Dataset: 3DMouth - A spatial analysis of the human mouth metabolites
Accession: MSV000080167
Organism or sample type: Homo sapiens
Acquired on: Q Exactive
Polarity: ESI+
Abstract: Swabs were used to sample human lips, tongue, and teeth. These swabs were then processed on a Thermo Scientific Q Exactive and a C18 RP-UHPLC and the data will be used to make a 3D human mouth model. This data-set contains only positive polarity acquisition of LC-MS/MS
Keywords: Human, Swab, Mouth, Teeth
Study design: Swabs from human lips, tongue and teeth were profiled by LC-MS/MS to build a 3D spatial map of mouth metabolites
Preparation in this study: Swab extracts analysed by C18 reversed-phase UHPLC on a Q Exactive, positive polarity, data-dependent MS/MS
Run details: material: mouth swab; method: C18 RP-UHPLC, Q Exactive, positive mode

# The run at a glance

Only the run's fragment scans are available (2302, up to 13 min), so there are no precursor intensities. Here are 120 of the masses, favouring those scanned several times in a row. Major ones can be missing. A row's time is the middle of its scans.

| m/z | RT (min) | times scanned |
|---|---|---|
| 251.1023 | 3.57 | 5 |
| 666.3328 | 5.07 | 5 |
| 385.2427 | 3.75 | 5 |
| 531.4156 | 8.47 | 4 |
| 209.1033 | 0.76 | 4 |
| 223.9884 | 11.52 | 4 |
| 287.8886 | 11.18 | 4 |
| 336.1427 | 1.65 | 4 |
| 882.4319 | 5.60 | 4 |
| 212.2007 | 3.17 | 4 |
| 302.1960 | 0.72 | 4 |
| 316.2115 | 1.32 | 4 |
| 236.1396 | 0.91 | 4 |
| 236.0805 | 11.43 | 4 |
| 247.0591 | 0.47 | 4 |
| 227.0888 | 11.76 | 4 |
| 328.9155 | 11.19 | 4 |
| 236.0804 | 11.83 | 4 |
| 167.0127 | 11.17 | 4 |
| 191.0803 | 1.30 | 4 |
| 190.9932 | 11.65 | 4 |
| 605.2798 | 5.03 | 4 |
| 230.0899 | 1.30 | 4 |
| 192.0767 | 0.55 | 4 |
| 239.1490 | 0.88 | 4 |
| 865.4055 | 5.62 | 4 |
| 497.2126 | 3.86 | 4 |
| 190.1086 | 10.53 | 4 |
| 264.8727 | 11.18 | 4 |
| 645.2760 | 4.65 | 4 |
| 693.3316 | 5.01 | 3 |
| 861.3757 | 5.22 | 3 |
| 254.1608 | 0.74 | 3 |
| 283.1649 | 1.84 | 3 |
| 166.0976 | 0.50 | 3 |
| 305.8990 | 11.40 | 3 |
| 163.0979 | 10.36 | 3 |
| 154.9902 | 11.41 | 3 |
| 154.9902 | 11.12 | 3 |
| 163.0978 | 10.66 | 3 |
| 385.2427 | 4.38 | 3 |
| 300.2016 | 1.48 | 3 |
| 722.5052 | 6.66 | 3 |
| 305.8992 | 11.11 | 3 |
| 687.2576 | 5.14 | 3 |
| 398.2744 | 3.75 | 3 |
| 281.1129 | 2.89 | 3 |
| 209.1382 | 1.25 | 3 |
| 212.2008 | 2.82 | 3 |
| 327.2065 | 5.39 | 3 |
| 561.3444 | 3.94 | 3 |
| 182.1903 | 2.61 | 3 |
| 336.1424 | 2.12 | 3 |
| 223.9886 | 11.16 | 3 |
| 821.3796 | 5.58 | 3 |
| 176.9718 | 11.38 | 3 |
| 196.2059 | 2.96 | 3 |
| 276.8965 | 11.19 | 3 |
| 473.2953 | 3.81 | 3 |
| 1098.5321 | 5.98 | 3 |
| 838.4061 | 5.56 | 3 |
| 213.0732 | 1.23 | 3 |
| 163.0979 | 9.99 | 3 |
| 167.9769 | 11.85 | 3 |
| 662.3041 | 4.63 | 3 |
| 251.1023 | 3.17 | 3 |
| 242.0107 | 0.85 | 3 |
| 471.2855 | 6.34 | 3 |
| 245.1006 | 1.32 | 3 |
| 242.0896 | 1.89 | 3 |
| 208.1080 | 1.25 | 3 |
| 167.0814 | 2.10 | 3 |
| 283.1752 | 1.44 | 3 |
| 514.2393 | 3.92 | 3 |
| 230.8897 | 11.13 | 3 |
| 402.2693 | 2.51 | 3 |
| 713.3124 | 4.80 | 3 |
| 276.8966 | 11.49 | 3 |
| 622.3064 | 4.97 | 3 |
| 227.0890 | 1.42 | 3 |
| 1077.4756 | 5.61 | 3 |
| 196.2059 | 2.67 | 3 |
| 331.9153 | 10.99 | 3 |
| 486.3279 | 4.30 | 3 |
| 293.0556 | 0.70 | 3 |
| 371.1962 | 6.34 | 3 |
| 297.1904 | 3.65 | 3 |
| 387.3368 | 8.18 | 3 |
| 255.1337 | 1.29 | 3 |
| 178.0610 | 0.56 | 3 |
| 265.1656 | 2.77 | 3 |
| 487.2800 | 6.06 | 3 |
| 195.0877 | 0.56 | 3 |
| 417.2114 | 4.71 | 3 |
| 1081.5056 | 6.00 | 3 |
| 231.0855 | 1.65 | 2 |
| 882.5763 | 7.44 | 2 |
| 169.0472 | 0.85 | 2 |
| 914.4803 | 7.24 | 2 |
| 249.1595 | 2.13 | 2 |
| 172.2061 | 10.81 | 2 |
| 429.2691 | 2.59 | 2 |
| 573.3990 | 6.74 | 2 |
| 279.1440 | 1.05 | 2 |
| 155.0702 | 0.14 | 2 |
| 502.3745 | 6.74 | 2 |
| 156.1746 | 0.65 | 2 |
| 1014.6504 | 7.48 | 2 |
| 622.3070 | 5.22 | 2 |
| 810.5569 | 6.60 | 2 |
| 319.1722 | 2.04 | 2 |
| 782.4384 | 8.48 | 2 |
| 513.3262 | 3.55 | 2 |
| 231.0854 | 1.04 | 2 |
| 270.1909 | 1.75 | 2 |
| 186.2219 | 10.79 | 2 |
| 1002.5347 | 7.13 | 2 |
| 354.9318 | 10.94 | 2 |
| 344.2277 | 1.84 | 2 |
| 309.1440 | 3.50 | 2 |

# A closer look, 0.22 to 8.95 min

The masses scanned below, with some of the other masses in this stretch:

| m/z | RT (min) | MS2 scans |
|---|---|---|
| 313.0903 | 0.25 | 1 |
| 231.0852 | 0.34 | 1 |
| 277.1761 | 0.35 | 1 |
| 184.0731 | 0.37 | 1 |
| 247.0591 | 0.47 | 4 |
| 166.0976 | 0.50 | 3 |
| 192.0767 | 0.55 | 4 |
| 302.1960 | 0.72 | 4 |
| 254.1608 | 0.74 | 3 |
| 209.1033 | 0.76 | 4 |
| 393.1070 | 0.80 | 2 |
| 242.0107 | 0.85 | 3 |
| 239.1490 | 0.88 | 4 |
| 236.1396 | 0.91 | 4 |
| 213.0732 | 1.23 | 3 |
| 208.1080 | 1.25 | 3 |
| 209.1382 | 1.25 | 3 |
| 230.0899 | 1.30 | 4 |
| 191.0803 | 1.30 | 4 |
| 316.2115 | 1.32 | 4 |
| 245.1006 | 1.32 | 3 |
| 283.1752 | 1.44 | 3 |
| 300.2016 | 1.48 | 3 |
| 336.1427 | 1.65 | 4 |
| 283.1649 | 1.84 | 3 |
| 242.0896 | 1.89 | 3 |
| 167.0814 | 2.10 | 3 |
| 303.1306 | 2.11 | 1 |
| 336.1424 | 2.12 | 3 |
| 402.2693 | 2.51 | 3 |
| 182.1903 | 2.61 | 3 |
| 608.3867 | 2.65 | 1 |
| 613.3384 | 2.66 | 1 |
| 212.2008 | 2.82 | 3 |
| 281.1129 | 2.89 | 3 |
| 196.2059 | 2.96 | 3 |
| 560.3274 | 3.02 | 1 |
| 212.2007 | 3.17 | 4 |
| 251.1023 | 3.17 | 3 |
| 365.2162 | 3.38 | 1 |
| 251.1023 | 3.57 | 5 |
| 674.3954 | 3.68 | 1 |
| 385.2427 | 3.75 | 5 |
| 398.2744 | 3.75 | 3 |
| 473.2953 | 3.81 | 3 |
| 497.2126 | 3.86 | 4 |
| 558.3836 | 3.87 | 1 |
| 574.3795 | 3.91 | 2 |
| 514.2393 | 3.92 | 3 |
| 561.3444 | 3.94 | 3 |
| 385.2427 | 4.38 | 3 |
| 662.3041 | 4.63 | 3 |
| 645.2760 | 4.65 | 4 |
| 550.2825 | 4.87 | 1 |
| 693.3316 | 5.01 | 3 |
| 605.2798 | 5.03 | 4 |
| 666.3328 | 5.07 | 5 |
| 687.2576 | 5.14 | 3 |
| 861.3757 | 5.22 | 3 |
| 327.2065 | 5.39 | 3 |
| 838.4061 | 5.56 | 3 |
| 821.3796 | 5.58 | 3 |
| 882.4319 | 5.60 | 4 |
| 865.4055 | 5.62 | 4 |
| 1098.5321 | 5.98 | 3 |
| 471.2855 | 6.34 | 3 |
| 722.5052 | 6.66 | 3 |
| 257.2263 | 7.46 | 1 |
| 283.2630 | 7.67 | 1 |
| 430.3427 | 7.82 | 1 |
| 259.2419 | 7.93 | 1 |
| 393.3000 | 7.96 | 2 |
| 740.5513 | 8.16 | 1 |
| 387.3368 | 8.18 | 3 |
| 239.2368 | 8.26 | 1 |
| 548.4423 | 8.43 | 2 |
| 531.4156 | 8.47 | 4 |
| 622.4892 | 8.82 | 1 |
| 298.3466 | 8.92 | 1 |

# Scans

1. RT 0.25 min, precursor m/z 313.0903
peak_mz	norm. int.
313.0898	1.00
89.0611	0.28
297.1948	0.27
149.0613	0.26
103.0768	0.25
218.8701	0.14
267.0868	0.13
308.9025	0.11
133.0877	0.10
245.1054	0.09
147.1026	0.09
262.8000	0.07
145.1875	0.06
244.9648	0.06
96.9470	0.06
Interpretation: Precursor loses CH2O2 to 267.0868. Fragments with one fitting formula: 89.0611 C4H9O2+. No confident formula. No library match.

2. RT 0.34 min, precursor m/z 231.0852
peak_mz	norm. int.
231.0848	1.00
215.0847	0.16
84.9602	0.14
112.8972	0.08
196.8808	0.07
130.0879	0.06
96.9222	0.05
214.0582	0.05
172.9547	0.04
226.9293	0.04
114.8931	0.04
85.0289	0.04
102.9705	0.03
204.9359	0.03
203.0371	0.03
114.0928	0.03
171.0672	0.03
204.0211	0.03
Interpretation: Ion formula probably C9H12N4NaO2+. This ion alone may not settle the call.

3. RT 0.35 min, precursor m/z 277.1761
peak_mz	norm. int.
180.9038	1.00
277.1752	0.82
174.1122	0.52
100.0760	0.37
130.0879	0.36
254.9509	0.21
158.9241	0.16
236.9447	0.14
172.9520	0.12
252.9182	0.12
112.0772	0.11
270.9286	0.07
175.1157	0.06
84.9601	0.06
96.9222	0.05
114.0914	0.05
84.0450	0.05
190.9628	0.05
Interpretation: Ion formula C12H25N2O5+; adduct and structure open. A better scan would help confirm this.

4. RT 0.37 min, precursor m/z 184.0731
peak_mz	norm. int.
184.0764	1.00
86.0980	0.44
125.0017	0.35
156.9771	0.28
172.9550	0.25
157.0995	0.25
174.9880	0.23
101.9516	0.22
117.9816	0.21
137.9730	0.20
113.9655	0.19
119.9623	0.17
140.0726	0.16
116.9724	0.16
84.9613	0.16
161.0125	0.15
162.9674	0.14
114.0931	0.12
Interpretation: Fragments with one fitting formula: 140.0726 C7H10NO2+, 86.0980 C5H12N+. No confident formula. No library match.

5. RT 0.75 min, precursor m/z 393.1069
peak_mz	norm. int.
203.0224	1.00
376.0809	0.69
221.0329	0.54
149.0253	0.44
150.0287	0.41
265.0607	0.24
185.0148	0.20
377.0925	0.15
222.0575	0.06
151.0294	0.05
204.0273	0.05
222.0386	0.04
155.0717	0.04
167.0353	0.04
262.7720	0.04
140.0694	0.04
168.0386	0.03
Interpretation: Precursor loses NH3 to 376.0809. Ranked ion formulas (unconfirmed): C21H17N2O6+ 0.35; C13H21N4O8S+ 0.30. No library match.

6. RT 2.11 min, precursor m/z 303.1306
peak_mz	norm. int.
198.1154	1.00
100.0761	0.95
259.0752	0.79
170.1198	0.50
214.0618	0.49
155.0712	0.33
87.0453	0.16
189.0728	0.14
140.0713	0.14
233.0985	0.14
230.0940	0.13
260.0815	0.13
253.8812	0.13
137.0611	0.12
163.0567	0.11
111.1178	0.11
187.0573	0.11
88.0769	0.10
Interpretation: Fragments with one fitting formula: 170.1198 C9H16NO2+, 111.1178 C8H15+, 88.0769 C4H10NO+, 87.0453 C4H7O2+. No confident formula. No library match.

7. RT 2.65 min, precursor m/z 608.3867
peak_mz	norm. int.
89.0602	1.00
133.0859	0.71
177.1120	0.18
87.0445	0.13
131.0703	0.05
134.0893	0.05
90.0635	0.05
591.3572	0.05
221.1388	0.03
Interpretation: Putatively HO-PEG13-OH (C26H54O14, [M+NH4]+): OCCOCCOCCOCCOCCOCCOCCOCCOCCOCCOCCOCCOCCO Isomers are not excluded.
Fragment ions: 221.1388 = C10H21O5+ (*CCOCCOCCOCCOCCO); 177.1120 = C8H17O4+ (*CCOCCOCCOCCO); 89.0602 = C4H9O2+ (*CCOCCO); 87.0445 = C4H7O2+

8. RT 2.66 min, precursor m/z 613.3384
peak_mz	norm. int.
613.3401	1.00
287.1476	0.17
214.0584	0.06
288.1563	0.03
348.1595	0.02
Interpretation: Elutes with scan 7, and the two masses fit one molecule, C26H54O14, as [M+NH4]+ there and [M+Na]+ here. Best structure, with high confidence: HO-PEG13-OH, OCCOCCOCCOCCOCCOCCOCCOCCOCCOCCOCCOCCOCCO (C26H54O14, [M+Na]+). Confidence 0.91. Likely class: Organooxygen compounds. This ion alone may not settle the call.

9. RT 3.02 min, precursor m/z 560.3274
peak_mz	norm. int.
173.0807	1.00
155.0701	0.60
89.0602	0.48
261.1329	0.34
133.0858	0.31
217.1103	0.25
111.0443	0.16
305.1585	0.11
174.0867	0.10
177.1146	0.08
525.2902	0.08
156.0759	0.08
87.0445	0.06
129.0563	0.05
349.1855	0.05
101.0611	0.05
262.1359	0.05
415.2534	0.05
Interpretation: Ion formula C24H50NO13+; adduct and structure open. Confidence 1.00.
Fragment ions: 525.2902 = C24H45O12+; 415.2534 = C18H39O10+; 305.1585 = C14H25O7+; 261.1329 = C12H21O6+; 129.0563 = C6H9O3+; 111.0443 = C6H7O2+; 101.0611 = C5H9O2+; 89.0602 = C4H9O2+; 87.0445 = C4H7O2+

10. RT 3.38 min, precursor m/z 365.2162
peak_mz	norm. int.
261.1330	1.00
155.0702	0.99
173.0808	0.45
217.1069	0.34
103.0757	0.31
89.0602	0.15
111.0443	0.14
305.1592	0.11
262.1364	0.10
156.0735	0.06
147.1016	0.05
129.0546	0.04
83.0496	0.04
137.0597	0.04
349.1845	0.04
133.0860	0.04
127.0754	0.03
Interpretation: Likely formula C17H32O8 ([M+H]+, ion C17H33O8+). Confidence 0.98.
Fragment ions: 305.1592 = C14H25O7+; 261.1330 = C12H21O6+; 217.1069 = C10H17O5+; 147.1016 = C7H15O3+; 137.0597 = C8H9O2+; 129.0546 = C6H9O3+; 111.0443 = C6H7O2+; 103.0757 = C5H11O2+; 89.0602 = C4H9O2+; 83.0496 = C5H7O+

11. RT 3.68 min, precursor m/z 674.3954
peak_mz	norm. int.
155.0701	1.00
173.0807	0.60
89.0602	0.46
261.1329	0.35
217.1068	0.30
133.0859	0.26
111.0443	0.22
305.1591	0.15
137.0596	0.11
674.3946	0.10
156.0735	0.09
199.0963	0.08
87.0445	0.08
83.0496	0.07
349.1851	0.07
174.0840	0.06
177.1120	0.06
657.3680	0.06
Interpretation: Ion formula C28H61NNaO15+; adduct and structure open. This ion alone may not settle the call. Confidence 0.92.
Fragment ions: 674.3946 = C28H61NNaO15+ (precursor); 657.3680 = C28H58NaO15+; 177.1120 = C8H17O4+; 137.0596 = C8H9O2+; 111.0443 = C6H7O2+; 89.0602 = C4H9O2+; 87.0445 = C4H7O2+; 83.0496 = C5H7O+

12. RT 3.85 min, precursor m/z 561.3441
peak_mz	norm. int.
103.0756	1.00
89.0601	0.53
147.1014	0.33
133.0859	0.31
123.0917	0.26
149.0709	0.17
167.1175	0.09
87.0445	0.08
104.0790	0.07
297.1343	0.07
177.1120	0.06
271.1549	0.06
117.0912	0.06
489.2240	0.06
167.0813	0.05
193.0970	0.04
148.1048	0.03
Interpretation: [M+H]+ of C25H52O13; best candidate, uncertain: COCCOCCOCCOCCOCCOCCOCCOCCOCCOCCOCCOCCO. Confidence 0.53. Likely class: Organooxygen compounds. A better scan would help confirm this.
Possible structures for C25H52O13 [M+H]+ (probability): COCCOCCOCCOCCOCCOCCOCCOCCOCCOCCOCCOCCO 53%; not listed 47%
Fragment ions: 297.1343 = C15H21O6+; 271.1549 = C14H23O5+; 177.1120 = C8H17O4+; 147.1014 = C7H15O3+; 117.0912 = C6H13O2+; 103.0756 = C5H11O2+; 89.0601 = C4H9O2+; 87.0445 = C4H7O2+

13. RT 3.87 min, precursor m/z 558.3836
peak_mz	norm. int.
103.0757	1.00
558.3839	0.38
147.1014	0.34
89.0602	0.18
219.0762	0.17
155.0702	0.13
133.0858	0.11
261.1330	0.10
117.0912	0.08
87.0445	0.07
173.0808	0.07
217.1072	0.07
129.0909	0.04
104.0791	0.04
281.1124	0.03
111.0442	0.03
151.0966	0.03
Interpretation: Likely formula C26H52O11 ([M+NH4]+, ion C26H56NO11+). Confidence 0.85.
Possible structures (probability): COCCOCCOCCOCCOCCOCCOCCOCCOCCCCC(=O)OC(C)(C)C as [M+NH4]+ (in silico) 8%; CCCNCCOCCOCCOCCOCCOCCOCCOCCOCCOCCOCCOC as [M+H]+ 7%; COCCOCCOCCOCCOCCOCCOCCOCCOC(C)C(=O)OC(C)CC(C)C as [M+NH4]+ 3%; not listed 82%
Fragment ions: 558.3839 = C26H56NO11+ (precursor); 261.1330 = C12H21O6+; 217.1072 = C10H17O5+; 147.1014 = C7H15O3+; 117.0912 = C6H13O2+; 103.0757 = C5H11O2+; 89.0602 = C4H9O2+; 87.0445 = C4H7O2+

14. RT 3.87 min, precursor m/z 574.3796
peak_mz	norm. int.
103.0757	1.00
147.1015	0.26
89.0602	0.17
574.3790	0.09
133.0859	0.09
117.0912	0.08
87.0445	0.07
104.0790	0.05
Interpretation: [M+NH4]+ of C26H52O12; best candidate, uncertain: C=CCOCCOCCOCCOCCOCCOCCOCCOCCOCCOCCOCCOC. Confidence 0.50. Likely class: Organooxygen compounds.
Possible structures for C26H52O12 [M+NH4]+ (probability): C=CCOCCOCCOCCOCCOCCOCCOCCOCCOCCOCCOCCOC 50%; COCCOCCOCCOCCOCCOCCOCCOCCOCCOCCOC1CCCCO1 6%; COCCOCCOCCOCCOCCOCCOCCOCCOCCOCCC(=O)OC(C)(C)C 5%; not listed 39%
Fragment ions: 574.3790 = C26H56NO12+ (precursor); 147.1015 = C7H15O3+; 117.0912 = C6H13O2+; 103.0757 = C5H11O2+; 89.0602 = C4H9O2+; 87.0445 = C4H7O2+

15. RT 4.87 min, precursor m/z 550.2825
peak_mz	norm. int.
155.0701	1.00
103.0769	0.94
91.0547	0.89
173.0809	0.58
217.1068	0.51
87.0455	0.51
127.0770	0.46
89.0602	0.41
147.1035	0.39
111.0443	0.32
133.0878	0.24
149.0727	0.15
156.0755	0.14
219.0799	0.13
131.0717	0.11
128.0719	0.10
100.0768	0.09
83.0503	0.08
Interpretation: Fragments with one fitting formula: 89.0602 C4H9O2+, 87.0455 C4H7O2+. No confident formula. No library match.

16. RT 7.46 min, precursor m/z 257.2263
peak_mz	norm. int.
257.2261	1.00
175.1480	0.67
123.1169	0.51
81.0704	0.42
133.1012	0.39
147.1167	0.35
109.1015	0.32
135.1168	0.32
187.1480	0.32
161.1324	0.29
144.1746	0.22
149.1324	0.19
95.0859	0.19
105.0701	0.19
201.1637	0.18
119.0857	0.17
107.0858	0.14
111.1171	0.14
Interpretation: Ion formula C19H29+; adduct and structure open. Confidence 1.00.
Fragment ions: 257.2261 = C19H29+ (precursor); 201.1637 = C15H21+; 187.1480 = C14H19+; 175.1480 = C13H19+; 161.1324 = C12H17+; 149.1324 = C11H17+; 147.1167 = C11H15+; 135.1168 = C10H15+; 123.1169 = C9H15+; 119.0857 = C9H11+; 111.1171 = C8H15+; 109.1015 = C8H13+; 107.0858 = C8H11+; 105.0701 = C8H9+; 95.0859 = C7H11+; 81.0704 = C6H9+

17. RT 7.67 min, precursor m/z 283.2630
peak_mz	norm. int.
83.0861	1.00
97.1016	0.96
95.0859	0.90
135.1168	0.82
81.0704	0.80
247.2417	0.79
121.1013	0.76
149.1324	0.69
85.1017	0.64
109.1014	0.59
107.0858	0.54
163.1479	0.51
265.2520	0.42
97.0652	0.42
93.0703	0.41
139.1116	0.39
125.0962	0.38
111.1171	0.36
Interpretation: Ion formula C18H35O2+; adduct and structure open. Confidence 1.00.
Fragment ions: 265.2520 = C18H33O+; 247.2417 = C18H31+; 149.1324 = C11H17+; 139.1116 = C9H15O+; 135.1168 = C10H15+; 125.0962 = C8H13O+; 121.1013 = C9H13+; 111.1171 = C8H15+; 109.1014 = C8H13+; 107.0858 = C8H11+; 97.1016 = C7H13+; 97.0652 = C6H9O+; 95.0859 = C7H11+; 93.0703 = C7H9+; 85.1017 = C6H13+; 83.0861 = C6H11+; 81.0704 = C6H9+

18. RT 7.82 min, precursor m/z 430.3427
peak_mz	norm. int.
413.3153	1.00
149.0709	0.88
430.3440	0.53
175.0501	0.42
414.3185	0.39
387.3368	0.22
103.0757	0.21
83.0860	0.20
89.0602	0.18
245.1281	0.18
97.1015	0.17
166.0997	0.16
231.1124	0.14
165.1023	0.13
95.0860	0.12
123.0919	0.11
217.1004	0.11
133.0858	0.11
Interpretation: Likely formula C26H43N3O2 ([M+H]+, ion C26H44N3O2+). Confidence 0.94. Likely class: Benzene and substituted derivatives.
Fragment ions: 430.3440 = C26H44N3O2+ (precursor); 413.3153 = C26H41N2O2+; 387.3368 = C25H43N2O+; 245.1281 = C14H17N2O2+; 231.1124 = C13H15N2O2+; 217.1004 = C17H13+; 175.0501 = C9H7N2O2+; 165.1023 = C9H13N2O+; 149.0709 = C8H9N2O+; 123.0919 = C7H11N2+; 103.0757 = C5H11O2+; 97.1015 = C7H13+; 95.0860 = C7H11+; 83.0860 = C6H11+

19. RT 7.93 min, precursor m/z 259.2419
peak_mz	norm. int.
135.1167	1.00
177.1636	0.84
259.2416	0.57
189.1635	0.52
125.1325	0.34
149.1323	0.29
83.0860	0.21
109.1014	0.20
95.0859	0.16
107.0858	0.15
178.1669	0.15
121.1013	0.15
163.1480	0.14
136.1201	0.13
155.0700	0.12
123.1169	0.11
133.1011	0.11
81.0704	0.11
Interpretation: Ion formula C19H31+; adduct and structure open. Confidence 0.99.
Fragment ions: 259.2416 = C19H31+ (precursor); 189.1635 = C14H21+; 177.1636 = C13H21+; 163.1480 = C12H19+; 149.1323 = C11H17+; 135.1167 = C10H15+; 125.1325 = C9H17+; 123.1169 = C9H15+; 121.1013 = C9H13+; 109.1014 = C8H13+; 107.0858 = C8H11+; 95.0859 = C7H11+; 83.0860 = C6H11+; 81.0704 = C6H9+

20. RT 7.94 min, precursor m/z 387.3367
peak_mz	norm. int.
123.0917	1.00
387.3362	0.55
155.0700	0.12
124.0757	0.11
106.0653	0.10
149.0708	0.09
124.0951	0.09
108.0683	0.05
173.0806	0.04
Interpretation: Likely formula C25H42N2O ([M+H]+, ion C25H43N2O+). Confidence 0.96.
Fragment ions: 387.3362 = C25H43N2O+ (precursor); 149.0708 = C8H9N2O+; 124.0757 = C7H10NO+; 123.0917 = C7H11N2+; 106.0653 = C7H8N+

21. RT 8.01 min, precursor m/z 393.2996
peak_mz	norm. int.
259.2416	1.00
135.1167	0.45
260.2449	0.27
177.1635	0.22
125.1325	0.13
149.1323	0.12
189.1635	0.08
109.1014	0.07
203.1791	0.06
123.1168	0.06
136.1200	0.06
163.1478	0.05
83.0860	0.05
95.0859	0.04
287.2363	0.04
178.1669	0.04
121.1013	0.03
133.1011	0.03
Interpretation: Likely formula C24H40O4 ([M+H]+, ion C24H41O4+). Confidence 0.97. Likely class: Prenol lipids.
Fragment ions: 287.2363 = C20H31O+; 259.2416 = C19H31+; 203.1791 = C15H23+; 189.1635 = C14H21+; 177.1635 = C13H21+; 163.1478 = C12H19+; 149.1323 = C11H17+; 135.1167 = C10H15+; 125.1325 = C9H17+; 123.1168 = C9H15+; 109.1014 = C8H13+; 95.0859 = C7H11+; 83.0860 = C6H11+

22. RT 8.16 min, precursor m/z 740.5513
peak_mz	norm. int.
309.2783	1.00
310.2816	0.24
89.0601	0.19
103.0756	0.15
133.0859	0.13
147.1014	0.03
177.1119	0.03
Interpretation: Likely formula C38H74O12 ([M+NH4]+, ion C38H78NO12+). Confidence 0.99.
Possible structures for C38H74O12 [M+NH4]+ (probability): CCCCCCCCC=CCCCCCCCC(=O)OCCOCCOCCOCCOCCOCCOCCOCCOCCOCCO (in silico) 22%; not listed 78%
Fragment ions: 309.2783 = C20H37O2+; 103.0756 = C5H11O2+; 89.0601 = C4H9O2+

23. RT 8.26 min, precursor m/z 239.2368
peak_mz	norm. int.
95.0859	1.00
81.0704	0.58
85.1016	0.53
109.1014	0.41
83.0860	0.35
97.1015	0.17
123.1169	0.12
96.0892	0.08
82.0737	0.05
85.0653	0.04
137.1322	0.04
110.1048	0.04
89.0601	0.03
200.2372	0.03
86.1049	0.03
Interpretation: Ion formula C16H31O+; adduct and structure open. Confidence 1.00. Likely class: Fatty Acyls.
Fragment ions: 123.1169 = C9H15+; 109.1014 = C8H13+; 97.1015 = C7H13+; 95.0859 = C7H11+; 85.1016 = C6H13+; 83.0860 = C6H11+; 81.0704 = C6H9+

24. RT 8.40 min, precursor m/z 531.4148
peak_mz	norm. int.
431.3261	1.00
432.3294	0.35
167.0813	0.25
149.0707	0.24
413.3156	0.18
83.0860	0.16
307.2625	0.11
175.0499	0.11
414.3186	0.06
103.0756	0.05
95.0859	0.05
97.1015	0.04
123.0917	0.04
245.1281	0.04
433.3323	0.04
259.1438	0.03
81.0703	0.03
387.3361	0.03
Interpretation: Likely formula C32H54N2O4 ([M+H]+, ion C32H55N2O4+). Confidence 0.90.
Fragment ions: 431.3261 = C26H43N2O3+; 413.3156 = C26H41N2O2+; 175.0499 = C9H7N2O2+; 167.0813 = C8H11N2O2+; 149.0707 = C8H9N2O+; 123.0917 = C7H11N2+; 103.0756 = C5H11O2+; 97.1015 = C7H13+; 95.0859 = C7H11+; 83.0860 = C6H11+

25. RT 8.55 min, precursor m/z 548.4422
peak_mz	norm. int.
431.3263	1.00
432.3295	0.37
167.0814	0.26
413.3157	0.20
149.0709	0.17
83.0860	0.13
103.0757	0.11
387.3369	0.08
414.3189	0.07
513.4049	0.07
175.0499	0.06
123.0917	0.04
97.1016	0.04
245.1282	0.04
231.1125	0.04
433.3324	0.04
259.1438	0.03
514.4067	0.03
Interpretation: Elutes with scan 24, and together they fit one molecule, C32H54N2O4, as [M+H]+ there and [M+NH4]+ here. So this ion is probably C32H58N3O4+.
Fragment ions: 513.4049 = C32H53N2O3+; 431.3263 = C26H43N2O3+; 387.3369 = C25H43N2O+; 245.1282 = C14H17N2O2+; 175.0499 = C9H7N2O2+; 167.0814 = C8H11N2O2+; 149.0709 = C8H9N2O+; 123.0917 = C7H11N2+; 103.0757 = C5H11O2+; 97.1016 = C7H13+; 83.0860 = C6H11+

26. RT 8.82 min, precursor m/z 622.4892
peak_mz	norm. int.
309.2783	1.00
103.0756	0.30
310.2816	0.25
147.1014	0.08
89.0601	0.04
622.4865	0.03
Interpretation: Likely formula C33H64O9 ([M+NH4]+, ion C33H68NO9+). Confidence 0.99.
Possible structures for C33H64O9 [M+NH4]+ (probability): CCCCCCCCC=CCCCCCCCC(=O)OCCOCCOCCOCCOCCOCCOCCOC (in silico) 17%; not listed 83%
Fragment ions: 622.4865 = C33H68NO9+ (precursor); 309.2783 = C20H37O2+; 147.1014 = C7H15O3+; 103.0756 = C5H11O2+

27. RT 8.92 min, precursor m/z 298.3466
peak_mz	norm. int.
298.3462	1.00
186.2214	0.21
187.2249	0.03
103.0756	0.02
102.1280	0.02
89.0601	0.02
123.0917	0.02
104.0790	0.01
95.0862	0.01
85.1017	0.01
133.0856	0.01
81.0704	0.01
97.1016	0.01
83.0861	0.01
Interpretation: Ion formula C20H44N+; adduct and structure open. Confidence 0.97. Likely class: Organonitrogen compounds.
Fragment ions: 298.3462 = C20H44N+ (precursor); 186.2214 = C12H28N+; 102.1280 = C6H16N+

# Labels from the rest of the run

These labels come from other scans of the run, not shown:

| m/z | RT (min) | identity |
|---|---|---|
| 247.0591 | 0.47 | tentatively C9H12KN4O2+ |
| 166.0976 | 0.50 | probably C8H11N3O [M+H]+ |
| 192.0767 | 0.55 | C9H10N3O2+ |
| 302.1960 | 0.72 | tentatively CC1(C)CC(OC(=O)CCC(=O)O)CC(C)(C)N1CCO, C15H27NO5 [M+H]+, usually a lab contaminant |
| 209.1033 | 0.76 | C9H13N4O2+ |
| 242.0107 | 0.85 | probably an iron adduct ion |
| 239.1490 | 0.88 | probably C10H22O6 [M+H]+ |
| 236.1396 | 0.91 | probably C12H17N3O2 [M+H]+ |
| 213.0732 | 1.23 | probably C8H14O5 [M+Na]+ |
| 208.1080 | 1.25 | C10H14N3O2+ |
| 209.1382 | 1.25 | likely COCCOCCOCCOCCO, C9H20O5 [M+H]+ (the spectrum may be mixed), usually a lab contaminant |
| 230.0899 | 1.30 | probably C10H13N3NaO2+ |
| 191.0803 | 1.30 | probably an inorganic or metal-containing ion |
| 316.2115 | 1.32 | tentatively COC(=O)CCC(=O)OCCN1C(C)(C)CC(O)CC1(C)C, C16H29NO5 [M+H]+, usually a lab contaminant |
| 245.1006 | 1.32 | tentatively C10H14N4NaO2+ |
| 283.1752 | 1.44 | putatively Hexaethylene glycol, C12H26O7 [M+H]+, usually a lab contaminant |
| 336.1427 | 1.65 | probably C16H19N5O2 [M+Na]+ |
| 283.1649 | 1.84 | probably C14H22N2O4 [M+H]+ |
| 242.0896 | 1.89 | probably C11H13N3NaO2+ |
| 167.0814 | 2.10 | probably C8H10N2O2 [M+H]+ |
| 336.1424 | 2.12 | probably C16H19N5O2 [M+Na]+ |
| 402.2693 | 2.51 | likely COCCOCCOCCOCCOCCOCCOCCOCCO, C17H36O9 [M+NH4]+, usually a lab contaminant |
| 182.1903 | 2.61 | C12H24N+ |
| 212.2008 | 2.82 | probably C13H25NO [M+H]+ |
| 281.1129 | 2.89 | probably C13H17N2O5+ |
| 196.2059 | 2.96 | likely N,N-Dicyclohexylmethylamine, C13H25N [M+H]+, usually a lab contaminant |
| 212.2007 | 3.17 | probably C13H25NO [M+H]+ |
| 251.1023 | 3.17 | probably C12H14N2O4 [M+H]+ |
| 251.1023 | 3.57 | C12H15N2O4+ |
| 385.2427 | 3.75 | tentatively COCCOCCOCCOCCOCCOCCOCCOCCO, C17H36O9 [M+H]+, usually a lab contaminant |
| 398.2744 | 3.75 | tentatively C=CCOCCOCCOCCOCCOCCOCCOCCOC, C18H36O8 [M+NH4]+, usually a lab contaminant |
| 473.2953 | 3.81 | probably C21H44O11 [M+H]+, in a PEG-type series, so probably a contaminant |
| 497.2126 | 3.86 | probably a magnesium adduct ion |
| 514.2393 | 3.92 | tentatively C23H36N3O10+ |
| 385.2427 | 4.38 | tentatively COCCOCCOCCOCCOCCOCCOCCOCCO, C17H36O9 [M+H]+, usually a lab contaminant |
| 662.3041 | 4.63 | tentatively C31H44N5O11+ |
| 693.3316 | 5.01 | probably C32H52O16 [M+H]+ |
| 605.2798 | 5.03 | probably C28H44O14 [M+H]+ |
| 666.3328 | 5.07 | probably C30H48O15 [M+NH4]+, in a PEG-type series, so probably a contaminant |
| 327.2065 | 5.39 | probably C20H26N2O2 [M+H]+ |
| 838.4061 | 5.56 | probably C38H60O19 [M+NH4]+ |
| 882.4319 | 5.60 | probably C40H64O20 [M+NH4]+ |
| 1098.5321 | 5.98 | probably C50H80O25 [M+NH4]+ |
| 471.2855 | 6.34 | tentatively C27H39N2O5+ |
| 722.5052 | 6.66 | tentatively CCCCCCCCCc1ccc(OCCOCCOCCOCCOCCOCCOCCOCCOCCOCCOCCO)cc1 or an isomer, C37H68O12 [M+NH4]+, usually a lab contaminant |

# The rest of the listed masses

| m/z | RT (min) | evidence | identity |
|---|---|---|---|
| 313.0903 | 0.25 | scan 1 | no label |
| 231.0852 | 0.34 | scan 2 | tentatively C9H12N4NaO2+ |
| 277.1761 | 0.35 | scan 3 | probably C12H25N2O5+ |
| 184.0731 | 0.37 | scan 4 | no label |
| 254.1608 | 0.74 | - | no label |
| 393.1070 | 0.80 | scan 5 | no label |
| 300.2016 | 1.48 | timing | probably [M+NH4]+ of the molecule that gives 283.1752 (putatively Hexaethylene glycol), usually a lab contaminant |
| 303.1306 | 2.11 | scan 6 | no label |
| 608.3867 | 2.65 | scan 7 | putatively HO-PEG13-OH, C26H54O14 [M+NH4]+, usually a lab contaminant |
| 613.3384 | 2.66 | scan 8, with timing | probably [M+Na]+ of the molecule that gives 608.3867 (putatively HO-PEG13-OH), usually a lab contaminant |
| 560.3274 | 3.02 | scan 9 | C24H50NO13+, in a PEG-type series, so probably a contaminant |
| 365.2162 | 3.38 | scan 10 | probably C17H32O8 [M+H]+ |
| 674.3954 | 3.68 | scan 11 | probably C28H61NNaO15+, in a PEG-type series, so probably a contaminant |
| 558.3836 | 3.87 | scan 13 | probably C26H52O11 [M+NH4]+ |
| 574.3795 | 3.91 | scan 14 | tentatively C=CCOCCOCCOCCOCCOCCOCCOCCOCCOCCOCCOCCOC, C26H52O12 [M+NH4]+, usually a lab contaminant |
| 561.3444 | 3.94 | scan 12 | tentatively COCCOCCOCCOCCOCCOCCOCCOCCOCCOCCOCCOCCO, C25H52O13 [M+H]+, usually a lab contaminant |
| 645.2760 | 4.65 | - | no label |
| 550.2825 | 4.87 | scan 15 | no label |
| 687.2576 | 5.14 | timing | probably [M+K]+ of the molecule that gives 666.3328 (C30H48O15), in a PEG-type series, so probably a contaminant |
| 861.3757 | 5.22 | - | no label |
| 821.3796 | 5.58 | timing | probably [M+H]+ of the molecule that gives 838.4061 (C38H60O19) |
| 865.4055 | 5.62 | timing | probably [M+H]+ of the molecule that gives 882.4319 (C40H64O20) |
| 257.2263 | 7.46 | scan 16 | C19H29+ |
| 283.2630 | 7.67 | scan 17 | C18H35O2+ |
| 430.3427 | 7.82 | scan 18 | probably C26H43N3O2 [M+H]+ |
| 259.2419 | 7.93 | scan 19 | C19H31+ |
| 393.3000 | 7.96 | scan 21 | probably C24H40O4 [M+H]+ |
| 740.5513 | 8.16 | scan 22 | probably C38H74O12 [M+NH4]+ |
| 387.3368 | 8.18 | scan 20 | probably C25H42N2O [M+H]+ |
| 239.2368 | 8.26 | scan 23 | C16H31O+ |
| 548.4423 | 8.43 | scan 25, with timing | probably [M+NH4]+ of the molecule that gives 531.4156 (C32H54N2O4) |
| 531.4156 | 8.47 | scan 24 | probably C32H54N2O4 [M+H]+ |
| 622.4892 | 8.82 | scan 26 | probably C33H64O9 [M+NH4]+ |
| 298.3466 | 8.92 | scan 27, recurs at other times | C20H44N+ (perhaps background, or a peak's tail) |

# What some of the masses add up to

- At 1.44 min, 2 masses probably come from one molecule, putatively Hexaethylene glycol (C12H26O7), usually a lab contaminant: 283.1752 [M+H]+ and 300.2016 [M+NH4]+.
- At 2.65 min, 2 masses probably come from one molecule, putatively HO-PEG13-OH (C26H54O14), usually a lab contaminant: 608.3867 [M+NH4]+ and 613.3384 [M+Na]+.
- At 5.07 min, 2 masses probably come from one molecule, C30H48O15, in a PEG-type series, so probably a contaminant: 666.3328 [M+NH4]+ and 687.2576 [M+K]+.
- At 5.56 min, 2 masses probably come from one molecule, C38H60O19: 838.4061 [M+NH4]+ and 821.3796 [M+H]+.
- At 5.60 min, 2 masses probably come from one molecule, C40H64O20: 882.4319 [M+NH4]+ and 865.4055 [M+H]+.
- At 8.47 min, 2 masses probably come from one molecule, C32H54N2O4: 531.4156 [M+H]+ and 548.4423 [M+NH4]+.